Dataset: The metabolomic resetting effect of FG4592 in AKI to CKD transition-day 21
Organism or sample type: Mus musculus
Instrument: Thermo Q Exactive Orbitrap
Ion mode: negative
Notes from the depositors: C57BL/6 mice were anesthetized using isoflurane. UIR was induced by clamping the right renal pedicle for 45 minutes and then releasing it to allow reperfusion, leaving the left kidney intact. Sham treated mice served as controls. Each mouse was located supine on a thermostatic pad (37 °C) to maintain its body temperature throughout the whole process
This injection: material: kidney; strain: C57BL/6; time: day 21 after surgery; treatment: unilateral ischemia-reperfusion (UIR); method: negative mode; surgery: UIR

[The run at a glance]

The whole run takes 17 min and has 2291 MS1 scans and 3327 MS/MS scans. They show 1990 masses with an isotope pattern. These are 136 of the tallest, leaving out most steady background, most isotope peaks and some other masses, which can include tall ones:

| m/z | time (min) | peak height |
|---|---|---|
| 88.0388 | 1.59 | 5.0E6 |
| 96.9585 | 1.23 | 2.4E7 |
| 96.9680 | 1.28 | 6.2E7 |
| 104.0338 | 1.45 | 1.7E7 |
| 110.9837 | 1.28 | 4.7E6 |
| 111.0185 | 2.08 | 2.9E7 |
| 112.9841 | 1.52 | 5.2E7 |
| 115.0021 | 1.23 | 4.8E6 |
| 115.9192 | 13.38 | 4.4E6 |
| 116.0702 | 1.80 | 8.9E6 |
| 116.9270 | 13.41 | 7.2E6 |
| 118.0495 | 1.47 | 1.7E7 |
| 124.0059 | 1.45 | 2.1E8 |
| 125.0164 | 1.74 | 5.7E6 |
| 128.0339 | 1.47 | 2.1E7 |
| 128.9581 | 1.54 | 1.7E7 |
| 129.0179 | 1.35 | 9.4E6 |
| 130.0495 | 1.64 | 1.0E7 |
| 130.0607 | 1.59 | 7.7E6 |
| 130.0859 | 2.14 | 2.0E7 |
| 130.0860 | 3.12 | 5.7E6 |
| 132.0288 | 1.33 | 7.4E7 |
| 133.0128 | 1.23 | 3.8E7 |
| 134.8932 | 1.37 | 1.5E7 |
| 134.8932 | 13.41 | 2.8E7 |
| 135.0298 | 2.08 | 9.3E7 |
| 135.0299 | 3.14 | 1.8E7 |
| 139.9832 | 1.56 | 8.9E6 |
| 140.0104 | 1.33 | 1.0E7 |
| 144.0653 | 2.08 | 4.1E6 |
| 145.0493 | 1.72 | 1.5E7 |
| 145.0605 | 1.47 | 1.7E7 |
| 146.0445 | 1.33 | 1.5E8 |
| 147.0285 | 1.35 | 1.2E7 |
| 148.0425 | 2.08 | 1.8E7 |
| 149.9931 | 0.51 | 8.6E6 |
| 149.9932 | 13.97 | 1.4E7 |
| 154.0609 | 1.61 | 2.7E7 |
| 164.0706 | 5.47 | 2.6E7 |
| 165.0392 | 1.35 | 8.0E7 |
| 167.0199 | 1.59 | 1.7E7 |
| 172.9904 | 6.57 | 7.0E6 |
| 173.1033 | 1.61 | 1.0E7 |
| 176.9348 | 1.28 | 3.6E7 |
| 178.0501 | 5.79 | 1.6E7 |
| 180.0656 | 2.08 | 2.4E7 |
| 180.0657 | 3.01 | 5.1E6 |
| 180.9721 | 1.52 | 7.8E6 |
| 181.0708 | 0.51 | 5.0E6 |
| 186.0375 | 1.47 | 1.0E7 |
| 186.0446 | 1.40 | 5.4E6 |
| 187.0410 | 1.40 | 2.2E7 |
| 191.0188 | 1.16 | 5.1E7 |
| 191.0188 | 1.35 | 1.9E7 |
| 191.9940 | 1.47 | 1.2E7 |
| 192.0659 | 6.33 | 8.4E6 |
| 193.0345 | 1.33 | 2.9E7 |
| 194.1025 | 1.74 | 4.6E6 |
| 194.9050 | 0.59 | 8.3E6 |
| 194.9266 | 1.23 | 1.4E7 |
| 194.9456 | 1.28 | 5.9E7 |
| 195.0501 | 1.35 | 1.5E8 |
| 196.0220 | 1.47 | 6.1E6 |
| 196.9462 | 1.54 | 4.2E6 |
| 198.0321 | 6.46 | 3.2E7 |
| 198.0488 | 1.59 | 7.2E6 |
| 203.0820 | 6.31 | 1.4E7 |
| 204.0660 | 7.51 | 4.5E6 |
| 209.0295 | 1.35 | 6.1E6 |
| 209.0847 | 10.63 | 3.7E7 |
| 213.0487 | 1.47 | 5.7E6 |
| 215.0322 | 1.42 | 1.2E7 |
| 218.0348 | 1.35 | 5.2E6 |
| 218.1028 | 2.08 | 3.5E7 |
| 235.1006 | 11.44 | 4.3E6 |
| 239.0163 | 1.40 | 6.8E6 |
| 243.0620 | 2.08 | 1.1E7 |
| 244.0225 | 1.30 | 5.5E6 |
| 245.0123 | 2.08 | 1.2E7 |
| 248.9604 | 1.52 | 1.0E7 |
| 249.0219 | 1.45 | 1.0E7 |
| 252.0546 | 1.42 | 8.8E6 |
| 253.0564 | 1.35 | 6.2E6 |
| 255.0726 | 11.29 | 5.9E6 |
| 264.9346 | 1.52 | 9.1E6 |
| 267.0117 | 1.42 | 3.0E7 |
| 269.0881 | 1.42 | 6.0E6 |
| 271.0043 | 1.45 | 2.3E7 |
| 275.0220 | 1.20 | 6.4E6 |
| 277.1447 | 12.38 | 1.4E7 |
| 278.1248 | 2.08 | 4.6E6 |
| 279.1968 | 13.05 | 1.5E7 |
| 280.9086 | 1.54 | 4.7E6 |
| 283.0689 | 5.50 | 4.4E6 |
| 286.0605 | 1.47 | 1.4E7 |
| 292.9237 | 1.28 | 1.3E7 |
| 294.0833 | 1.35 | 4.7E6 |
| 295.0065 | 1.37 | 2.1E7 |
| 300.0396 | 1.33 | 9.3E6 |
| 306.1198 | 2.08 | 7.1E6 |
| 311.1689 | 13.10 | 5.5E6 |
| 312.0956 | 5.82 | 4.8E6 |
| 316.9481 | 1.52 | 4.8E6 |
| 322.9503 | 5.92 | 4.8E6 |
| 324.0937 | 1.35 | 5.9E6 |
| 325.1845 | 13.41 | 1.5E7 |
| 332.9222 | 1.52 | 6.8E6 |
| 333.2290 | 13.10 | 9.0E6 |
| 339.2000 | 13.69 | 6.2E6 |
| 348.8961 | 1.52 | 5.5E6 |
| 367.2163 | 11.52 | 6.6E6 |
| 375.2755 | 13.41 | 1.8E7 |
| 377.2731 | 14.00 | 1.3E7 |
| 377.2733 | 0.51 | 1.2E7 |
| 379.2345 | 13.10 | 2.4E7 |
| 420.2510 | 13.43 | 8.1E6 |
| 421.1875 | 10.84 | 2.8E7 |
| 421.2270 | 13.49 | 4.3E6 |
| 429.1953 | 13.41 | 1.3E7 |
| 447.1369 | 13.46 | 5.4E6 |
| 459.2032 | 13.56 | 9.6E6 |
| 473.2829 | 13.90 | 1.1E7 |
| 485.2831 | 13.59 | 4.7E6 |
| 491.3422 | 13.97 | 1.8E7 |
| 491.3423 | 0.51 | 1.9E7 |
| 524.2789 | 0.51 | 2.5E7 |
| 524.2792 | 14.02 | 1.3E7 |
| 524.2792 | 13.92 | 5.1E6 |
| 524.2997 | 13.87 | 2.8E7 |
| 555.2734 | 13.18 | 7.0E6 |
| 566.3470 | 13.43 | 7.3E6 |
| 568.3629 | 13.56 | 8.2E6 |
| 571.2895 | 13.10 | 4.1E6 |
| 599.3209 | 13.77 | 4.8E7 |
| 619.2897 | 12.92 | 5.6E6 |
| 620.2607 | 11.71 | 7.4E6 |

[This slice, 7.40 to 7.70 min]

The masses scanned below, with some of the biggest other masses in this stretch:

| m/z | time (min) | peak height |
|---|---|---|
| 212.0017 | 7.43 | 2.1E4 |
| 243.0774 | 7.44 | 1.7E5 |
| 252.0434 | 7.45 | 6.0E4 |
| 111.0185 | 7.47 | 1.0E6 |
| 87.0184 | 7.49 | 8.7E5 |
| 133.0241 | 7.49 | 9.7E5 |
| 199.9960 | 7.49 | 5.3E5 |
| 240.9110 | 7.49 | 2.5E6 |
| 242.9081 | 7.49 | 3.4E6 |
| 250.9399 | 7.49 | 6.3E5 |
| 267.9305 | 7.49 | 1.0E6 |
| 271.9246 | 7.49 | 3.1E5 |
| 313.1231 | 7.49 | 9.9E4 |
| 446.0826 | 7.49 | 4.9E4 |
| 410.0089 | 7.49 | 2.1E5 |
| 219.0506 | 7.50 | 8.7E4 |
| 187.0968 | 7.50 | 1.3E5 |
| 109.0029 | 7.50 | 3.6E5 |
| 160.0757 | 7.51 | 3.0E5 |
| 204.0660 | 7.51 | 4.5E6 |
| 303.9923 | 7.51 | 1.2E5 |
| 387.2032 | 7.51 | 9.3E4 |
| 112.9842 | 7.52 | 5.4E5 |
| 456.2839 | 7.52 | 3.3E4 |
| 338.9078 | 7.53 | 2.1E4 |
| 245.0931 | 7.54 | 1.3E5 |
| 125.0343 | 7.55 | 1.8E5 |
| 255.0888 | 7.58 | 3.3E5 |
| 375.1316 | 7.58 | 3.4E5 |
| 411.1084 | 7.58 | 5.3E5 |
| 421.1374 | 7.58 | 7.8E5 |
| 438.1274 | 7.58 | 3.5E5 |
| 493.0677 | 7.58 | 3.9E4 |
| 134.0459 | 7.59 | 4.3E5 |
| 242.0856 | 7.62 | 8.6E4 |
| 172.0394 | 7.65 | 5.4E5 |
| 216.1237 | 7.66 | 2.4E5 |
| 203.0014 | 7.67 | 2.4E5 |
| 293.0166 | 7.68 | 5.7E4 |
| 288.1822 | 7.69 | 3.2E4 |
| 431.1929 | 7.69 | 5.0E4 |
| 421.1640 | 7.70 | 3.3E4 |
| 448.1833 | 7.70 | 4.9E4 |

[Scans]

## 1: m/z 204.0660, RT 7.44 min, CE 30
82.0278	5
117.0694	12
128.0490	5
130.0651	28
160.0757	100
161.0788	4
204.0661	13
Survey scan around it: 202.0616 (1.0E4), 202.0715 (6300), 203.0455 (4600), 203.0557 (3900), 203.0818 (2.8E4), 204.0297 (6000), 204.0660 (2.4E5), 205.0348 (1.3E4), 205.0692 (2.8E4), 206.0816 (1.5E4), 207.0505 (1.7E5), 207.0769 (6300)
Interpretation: Ion C11H10NO3-, likely [M-H]- of C11H11NO3; structure open.
Assigned peaks:
82.0278: C4H4NO-
117.0694: C9H9- (C2HNO3 lost)
128.0490: C9H6N- (C2H4O3 lost)
130.0651: C9H8N- (C2H2O3 lost)
160.0757: C10H10NO- (CO2 lost)
204.0661: precursor
Structure candidates for C11H11NO3 [M-H]-, most likely first:
0.48 N-Cinnamoylglycine, O=C(O)CNC(=O)C=Cc1ccccc1
0.52 none of these

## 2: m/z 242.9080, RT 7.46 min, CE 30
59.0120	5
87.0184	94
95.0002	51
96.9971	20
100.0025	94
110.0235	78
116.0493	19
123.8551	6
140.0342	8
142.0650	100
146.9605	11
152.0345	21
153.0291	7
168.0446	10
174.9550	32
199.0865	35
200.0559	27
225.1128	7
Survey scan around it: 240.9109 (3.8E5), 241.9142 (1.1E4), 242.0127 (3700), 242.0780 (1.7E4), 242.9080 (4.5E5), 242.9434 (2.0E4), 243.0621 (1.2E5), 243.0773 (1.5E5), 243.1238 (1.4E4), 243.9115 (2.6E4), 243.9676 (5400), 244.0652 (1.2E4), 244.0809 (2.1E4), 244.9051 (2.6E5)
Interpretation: No annotation.

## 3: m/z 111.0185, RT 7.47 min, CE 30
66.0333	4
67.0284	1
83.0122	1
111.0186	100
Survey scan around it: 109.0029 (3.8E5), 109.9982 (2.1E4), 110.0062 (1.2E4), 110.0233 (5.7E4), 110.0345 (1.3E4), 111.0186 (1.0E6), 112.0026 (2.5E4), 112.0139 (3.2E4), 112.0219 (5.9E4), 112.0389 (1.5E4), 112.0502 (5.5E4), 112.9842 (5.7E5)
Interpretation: Ion C4H3N2O2-, likely [M-H]- of C4H4N2O2; structure open.

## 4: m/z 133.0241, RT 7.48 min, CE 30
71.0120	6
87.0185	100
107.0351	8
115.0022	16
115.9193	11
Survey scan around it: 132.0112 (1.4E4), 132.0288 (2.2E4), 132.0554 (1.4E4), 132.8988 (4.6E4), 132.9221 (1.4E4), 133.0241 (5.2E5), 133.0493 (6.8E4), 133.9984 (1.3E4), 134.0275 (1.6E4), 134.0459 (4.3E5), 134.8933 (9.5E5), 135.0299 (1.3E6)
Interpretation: Formula candidates: C3H5N2O4- 0.82. Neutral losses: CH2O2 to 87.0185. By mass alone: 71.0120 C3H3O2-.

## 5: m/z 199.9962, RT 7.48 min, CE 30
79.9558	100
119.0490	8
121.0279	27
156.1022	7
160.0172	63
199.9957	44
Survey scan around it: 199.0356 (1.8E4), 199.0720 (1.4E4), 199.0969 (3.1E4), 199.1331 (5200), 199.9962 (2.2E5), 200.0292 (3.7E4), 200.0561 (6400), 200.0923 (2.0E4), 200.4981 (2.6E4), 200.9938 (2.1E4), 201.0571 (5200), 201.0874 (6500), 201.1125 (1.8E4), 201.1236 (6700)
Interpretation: Likely inorganic or metal-containing ion.

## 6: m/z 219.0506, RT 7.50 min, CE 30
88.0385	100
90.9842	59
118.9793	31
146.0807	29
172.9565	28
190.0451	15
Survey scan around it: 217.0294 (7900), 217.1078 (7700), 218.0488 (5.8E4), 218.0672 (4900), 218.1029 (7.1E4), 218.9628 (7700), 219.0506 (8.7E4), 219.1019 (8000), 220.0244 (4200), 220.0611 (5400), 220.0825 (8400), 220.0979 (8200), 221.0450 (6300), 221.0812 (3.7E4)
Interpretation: By mass alone: 88.0385 C3H6NO2-.

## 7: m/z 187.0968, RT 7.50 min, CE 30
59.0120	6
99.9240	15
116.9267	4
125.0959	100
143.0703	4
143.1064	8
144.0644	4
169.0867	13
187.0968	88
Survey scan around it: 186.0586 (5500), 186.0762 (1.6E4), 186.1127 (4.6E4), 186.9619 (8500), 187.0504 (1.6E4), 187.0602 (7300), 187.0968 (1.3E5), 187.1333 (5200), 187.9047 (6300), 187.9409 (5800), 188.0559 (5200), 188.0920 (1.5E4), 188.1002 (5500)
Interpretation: Ion C9H15O4-, likely [M-H]- of C9H16O4; structure open.
Assigned peaks:
59.0120: C2H3O2-
125.0959: C8H13O- (CH2O3 lost)
143.0703: C7H11O3- (C2H4O lost)
143.1064: C8H15O2- (CO2 lost)
169.0867: C9H13O3- (H2O lost)
187.0968: precursor
Structure candidates for C9H16O4 [M-H]-, most likely first:
0.32 Azelaic acid, O=C(O)CCCCCCCC(=O)O
0.04 Aspinonene, CC(O)C=CC(O)(CO)C1OC1C
0.64 none of these

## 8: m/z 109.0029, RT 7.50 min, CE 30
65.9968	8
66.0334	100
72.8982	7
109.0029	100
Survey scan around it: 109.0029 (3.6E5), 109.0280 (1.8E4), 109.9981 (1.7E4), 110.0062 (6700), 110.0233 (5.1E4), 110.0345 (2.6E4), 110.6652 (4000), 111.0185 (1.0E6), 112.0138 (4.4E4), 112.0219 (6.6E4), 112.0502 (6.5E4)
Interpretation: Best ion formula, uncertain: C4HN2O2-. May be an in-source fragment.

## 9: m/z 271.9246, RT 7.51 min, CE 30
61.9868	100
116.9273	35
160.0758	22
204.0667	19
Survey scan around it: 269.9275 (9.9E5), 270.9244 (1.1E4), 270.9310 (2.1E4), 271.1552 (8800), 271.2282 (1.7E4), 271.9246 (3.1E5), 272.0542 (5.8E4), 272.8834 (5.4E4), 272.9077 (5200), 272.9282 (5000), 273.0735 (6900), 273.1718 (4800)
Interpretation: Likely inorganic or metal-containing ion.

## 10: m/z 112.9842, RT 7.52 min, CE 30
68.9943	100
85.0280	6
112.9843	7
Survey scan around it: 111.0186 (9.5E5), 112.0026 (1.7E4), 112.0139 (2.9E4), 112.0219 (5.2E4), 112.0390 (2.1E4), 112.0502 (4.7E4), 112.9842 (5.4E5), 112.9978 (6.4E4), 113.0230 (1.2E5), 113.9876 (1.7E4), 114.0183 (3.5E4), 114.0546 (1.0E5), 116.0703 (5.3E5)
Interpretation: Likely Trifluoroacetic acid, O=C(O)C(F)(F)F (C2HF3O2, [M-H]-). Class: Carboxylic acids and derivatives.
Assigned peaks:
68.9943: CF3- (CO2 lost)
112.9843: precursor
Structure candidates for C2HF3O2 [M-H]-, most likely first:
0.82 Trifluoroacetic acid, O=C(O)C(F)(F)F
0.18 none of these

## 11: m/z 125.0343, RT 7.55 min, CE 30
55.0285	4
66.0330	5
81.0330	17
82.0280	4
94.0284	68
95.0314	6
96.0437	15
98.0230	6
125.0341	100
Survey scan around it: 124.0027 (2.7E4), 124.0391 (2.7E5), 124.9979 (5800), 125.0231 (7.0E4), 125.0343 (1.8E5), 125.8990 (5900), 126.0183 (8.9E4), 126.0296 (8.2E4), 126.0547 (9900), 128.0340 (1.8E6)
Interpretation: Ion C5H5N2O2-, likely [M-H]- of C5H6N2O2; structure open.

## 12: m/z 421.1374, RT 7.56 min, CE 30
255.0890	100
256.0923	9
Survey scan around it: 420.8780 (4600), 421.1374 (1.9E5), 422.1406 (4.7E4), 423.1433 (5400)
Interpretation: Ion formula C18H21N4O8-; adduct and structure open. Class: Pteridines and derivatives.

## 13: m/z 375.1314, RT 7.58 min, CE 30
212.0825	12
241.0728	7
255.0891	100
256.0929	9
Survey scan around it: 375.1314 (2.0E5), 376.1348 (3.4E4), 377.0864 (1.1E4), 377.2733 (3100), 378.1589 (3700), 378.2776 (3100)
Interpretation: Elutes with scan 12, and the two masses fit one molecule, C17H20N4O6, as [M+HCOO]- there and [M-H]- here. Likely Riboflavin, Cc1cc2nc3c(=O)[nH]c(=O)nc-3n(CC(O)C(O)C(O)CO)c2cc1C (C17H20N4O6, [M-H]-). Class: Pteridines and derivatives.
Structure candidates for C17H20N4O6 [M-H]-, most likely first:
0.79 Riboflavin, Cc1cc2nc3c(=O)[nH]c(=O)nc-3n(CC(O)C(O)C(O)CO)c2cc1C
0.07 Cc1cc(CC(O)C(O)C(O)CO)c2nc3[nH]c(=O)[nH]c(=O)c3nc2c1C
0.04 Cc1cc2nc(-c3nnco3)c(=O)n(CC(O)C(O)C(O)CO)c2cc1C
0.10 none of these

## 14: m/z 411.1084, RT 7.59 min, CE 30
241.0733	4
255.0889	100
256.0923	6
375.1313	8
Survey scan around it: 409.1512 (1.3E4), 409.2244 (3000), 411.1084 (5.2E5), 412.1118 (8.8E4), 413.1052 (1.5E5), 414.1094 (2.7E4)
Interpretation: Elutes with scan 13, and together they fit one molecule, C17H20N4O6, as [M-H]- there and [M+Cl]- here. Likely Riboflavin, Cc1cc2nc3c(=O)[nH]c(=O)nc-3n(CC(O)C(O)C(O)CO)c2cc1C (C17H20N4O6, [M+Cl]-). Class: Pteridines and derivatives.
Assigned peaks:
241.0733: C11H14ClN2O2-
255.0889: C12H16ClN2O2-
Structure candidates for C17H20N4O6 [M+Cl]-, most likely first:
0.75 Riboflavin, Cc1cc2nc3c(=O)[nH]c(=O)nc-3n(CC(O)C(O)C(O)CO)c2cc1C
0.07 Cc1cc2nc(-c3nnco3)c(=O)n(CC(O)C(O)C(O)CO)c2cc1C
0.05 Cc1cc(CC(O)C(O)C(O)CO)c2nc3[nH]c(=O)[nH]c(=O)c3nc2c1C
0.05 Cc1cc2nc3[nH]c(=O)n(CC(O)C(O)C(O)CO)c(=O)c3nc2cc1C
0.04 Cc1cccc2c1nc1c(=O)n(C)c(=O)nc-1n2CC(O)C(O)C(O)CO
0.04 none of these

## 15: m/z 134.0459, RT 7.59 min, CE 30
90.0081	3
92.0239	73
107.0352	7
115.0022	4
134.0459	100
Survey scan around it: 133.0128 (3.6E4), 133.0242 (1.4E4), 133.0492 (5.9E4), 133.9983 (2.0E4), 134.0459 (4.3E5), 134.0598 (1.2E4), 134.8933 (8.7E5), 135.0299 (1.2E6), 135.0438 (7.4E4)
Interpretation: Not annotated.

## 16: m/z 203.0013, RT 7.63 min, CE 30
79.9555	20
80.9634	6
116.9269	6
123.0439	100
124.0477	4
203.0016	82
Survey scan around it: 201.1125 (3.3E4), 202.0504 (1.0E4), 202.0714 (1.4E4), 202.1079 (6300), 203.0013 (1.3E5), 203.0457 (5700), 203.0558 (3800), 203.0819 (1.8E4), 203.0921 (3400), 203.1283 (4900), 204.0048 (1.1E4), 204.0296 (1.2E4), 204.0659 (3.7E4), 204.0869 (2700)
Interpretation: Ion C7H7O5S-, likely [M-H]- of C7H8O5S; structure open. Class: Organic sulfuric acids and derivatives.
Assigned peaks:
80.9634: HO3S-
123.0439: C7H7O2- (SO3 lost)
203.0016: precursor

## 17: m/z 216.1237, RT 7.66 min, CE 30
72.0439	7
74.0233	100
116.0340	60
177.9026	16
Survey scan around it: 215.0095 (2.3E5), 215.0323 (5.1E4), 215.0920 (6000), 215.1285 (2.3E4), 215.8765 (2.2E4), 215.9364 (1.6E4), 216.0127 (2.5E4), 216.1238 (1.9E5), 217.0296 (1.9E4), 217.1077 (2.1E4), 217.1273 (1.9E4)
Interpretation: Ion C10H18NO4-, likely [M-H]- of C10H19NO4; structure open. Class: Carboxylic acids and derivatives.
Assigned peaks:
72.0439: C3H6NO-
74.0233: C2H4NO2-
116.0340: C4H6NO3-
Structure candidates for C10H19NO4 [M-H]-, most likely first:
0.15 2-(3-hydroxyoctanoylamino)acetic acid, CCCCCC(O)CC(=O)NCC(=O)O (in silico)
0.85 none of these

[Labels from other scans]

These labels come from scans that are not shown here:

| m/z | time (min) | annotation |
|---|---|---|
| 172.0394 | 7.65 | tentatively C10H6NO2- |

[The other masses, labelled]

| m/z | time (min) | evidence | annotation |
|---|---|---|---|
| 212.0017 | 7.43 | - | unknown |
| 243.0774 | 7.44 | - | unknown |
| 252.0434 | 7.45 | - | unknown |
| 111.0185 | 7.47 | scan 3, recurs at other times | probably C4H4N2O2 [M-H]- (perhaps background, or a peak's tail) |
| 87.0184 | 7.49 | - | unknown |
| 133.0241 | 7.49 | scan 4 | unknown |
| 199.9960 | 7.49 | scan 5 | probably an inorganic or metal-containing ion |
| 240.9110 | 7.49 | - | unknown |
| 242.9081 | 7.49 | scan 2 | unknown |
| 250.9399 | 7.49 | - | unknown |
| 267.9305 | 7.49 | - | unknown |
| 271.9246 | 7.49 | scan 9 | probably an inorganic or metal-containing ion |
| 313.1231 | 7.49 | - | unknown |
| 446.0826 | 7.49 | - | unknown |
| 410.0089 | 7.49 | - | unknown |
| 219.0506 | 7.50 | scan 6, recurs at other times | unknown (perhaps background, or a peak's tail) |
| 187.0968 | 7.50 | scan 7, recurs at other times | probably C9H16O4 [M-H]- (perhaps background, or a peak's tail) |
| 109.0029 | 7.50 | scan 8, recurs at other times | tentatively C4HN2O2- (perhaps background, or a peak's tail) |
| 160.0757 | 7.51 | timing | probably an in-source fragment of the molecule that gives 204.0660 (C11H11NO3) |
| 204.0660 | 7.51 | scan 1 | probably C11H11NO3 [M-H]- |
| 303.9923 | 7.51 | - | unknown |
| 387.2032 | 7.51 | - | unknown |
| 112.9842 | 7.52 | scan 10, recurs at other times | likely Trifluoroacetic acid, C2HF3O2 [M-H]-, usually a lab contaminant (perhaps background, or a peak's tail) |
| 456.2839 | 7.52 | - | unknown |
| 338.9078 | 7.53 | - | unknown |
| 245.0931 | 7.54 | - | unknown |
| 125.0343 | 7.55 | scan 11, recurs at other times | probably C5H6N2O2 [M-H]- (perhaps background, or a peak's tail) |
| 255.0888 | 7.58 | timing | probably an in-source fragment of the molecule that gives 411.1084 (likely Riboflavin) |
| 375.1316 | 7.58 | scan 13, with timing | probably [M-H]- of the molecule that gives 411.1084 (likely Riboflavin) |
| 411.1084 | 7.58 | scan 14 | likely Riboflavin, C17H20N4O6 [M+Cl]- |
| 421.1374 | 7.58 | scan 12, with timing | probably [M+HCOO]- of the molecule that gives 411.1084 (likely Riboflavin) |
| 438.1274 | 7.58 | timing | probably [M+NO3]- of the molecule that gives 411.1084 (likely Riboflavin) |
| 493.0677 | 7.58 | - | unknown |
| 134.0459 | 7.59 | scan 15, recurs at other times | unknown (perhaps background, or a peak's tail) |
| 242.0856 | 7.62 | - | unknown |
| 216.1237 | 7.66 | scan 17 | probably C10H19NO4 [M-H]- |
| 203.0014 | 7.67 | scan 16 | probably C7H8O5S [M-H]- |
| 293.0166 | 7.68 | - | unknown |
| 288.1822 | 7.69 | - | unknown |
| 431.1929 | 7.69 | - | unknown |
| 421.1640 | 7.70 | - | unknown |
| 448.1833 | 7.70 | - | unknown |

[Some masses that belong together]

- At 7.51 min, 2 masses probably come from one molecule, C11H11NO3: 204.0660 [M-H]- and 160.0757 fragment.
- At 7.58 min, 5 masses probably come from one molecule, likely Riboflavin (C17H20N4O6): 411.1084 [M+Cl]-, 375.1316 [M-H]-, 421.1374 [M+HCOO]-, 438.1274 [M+NO3]- and 255.0888 fragment.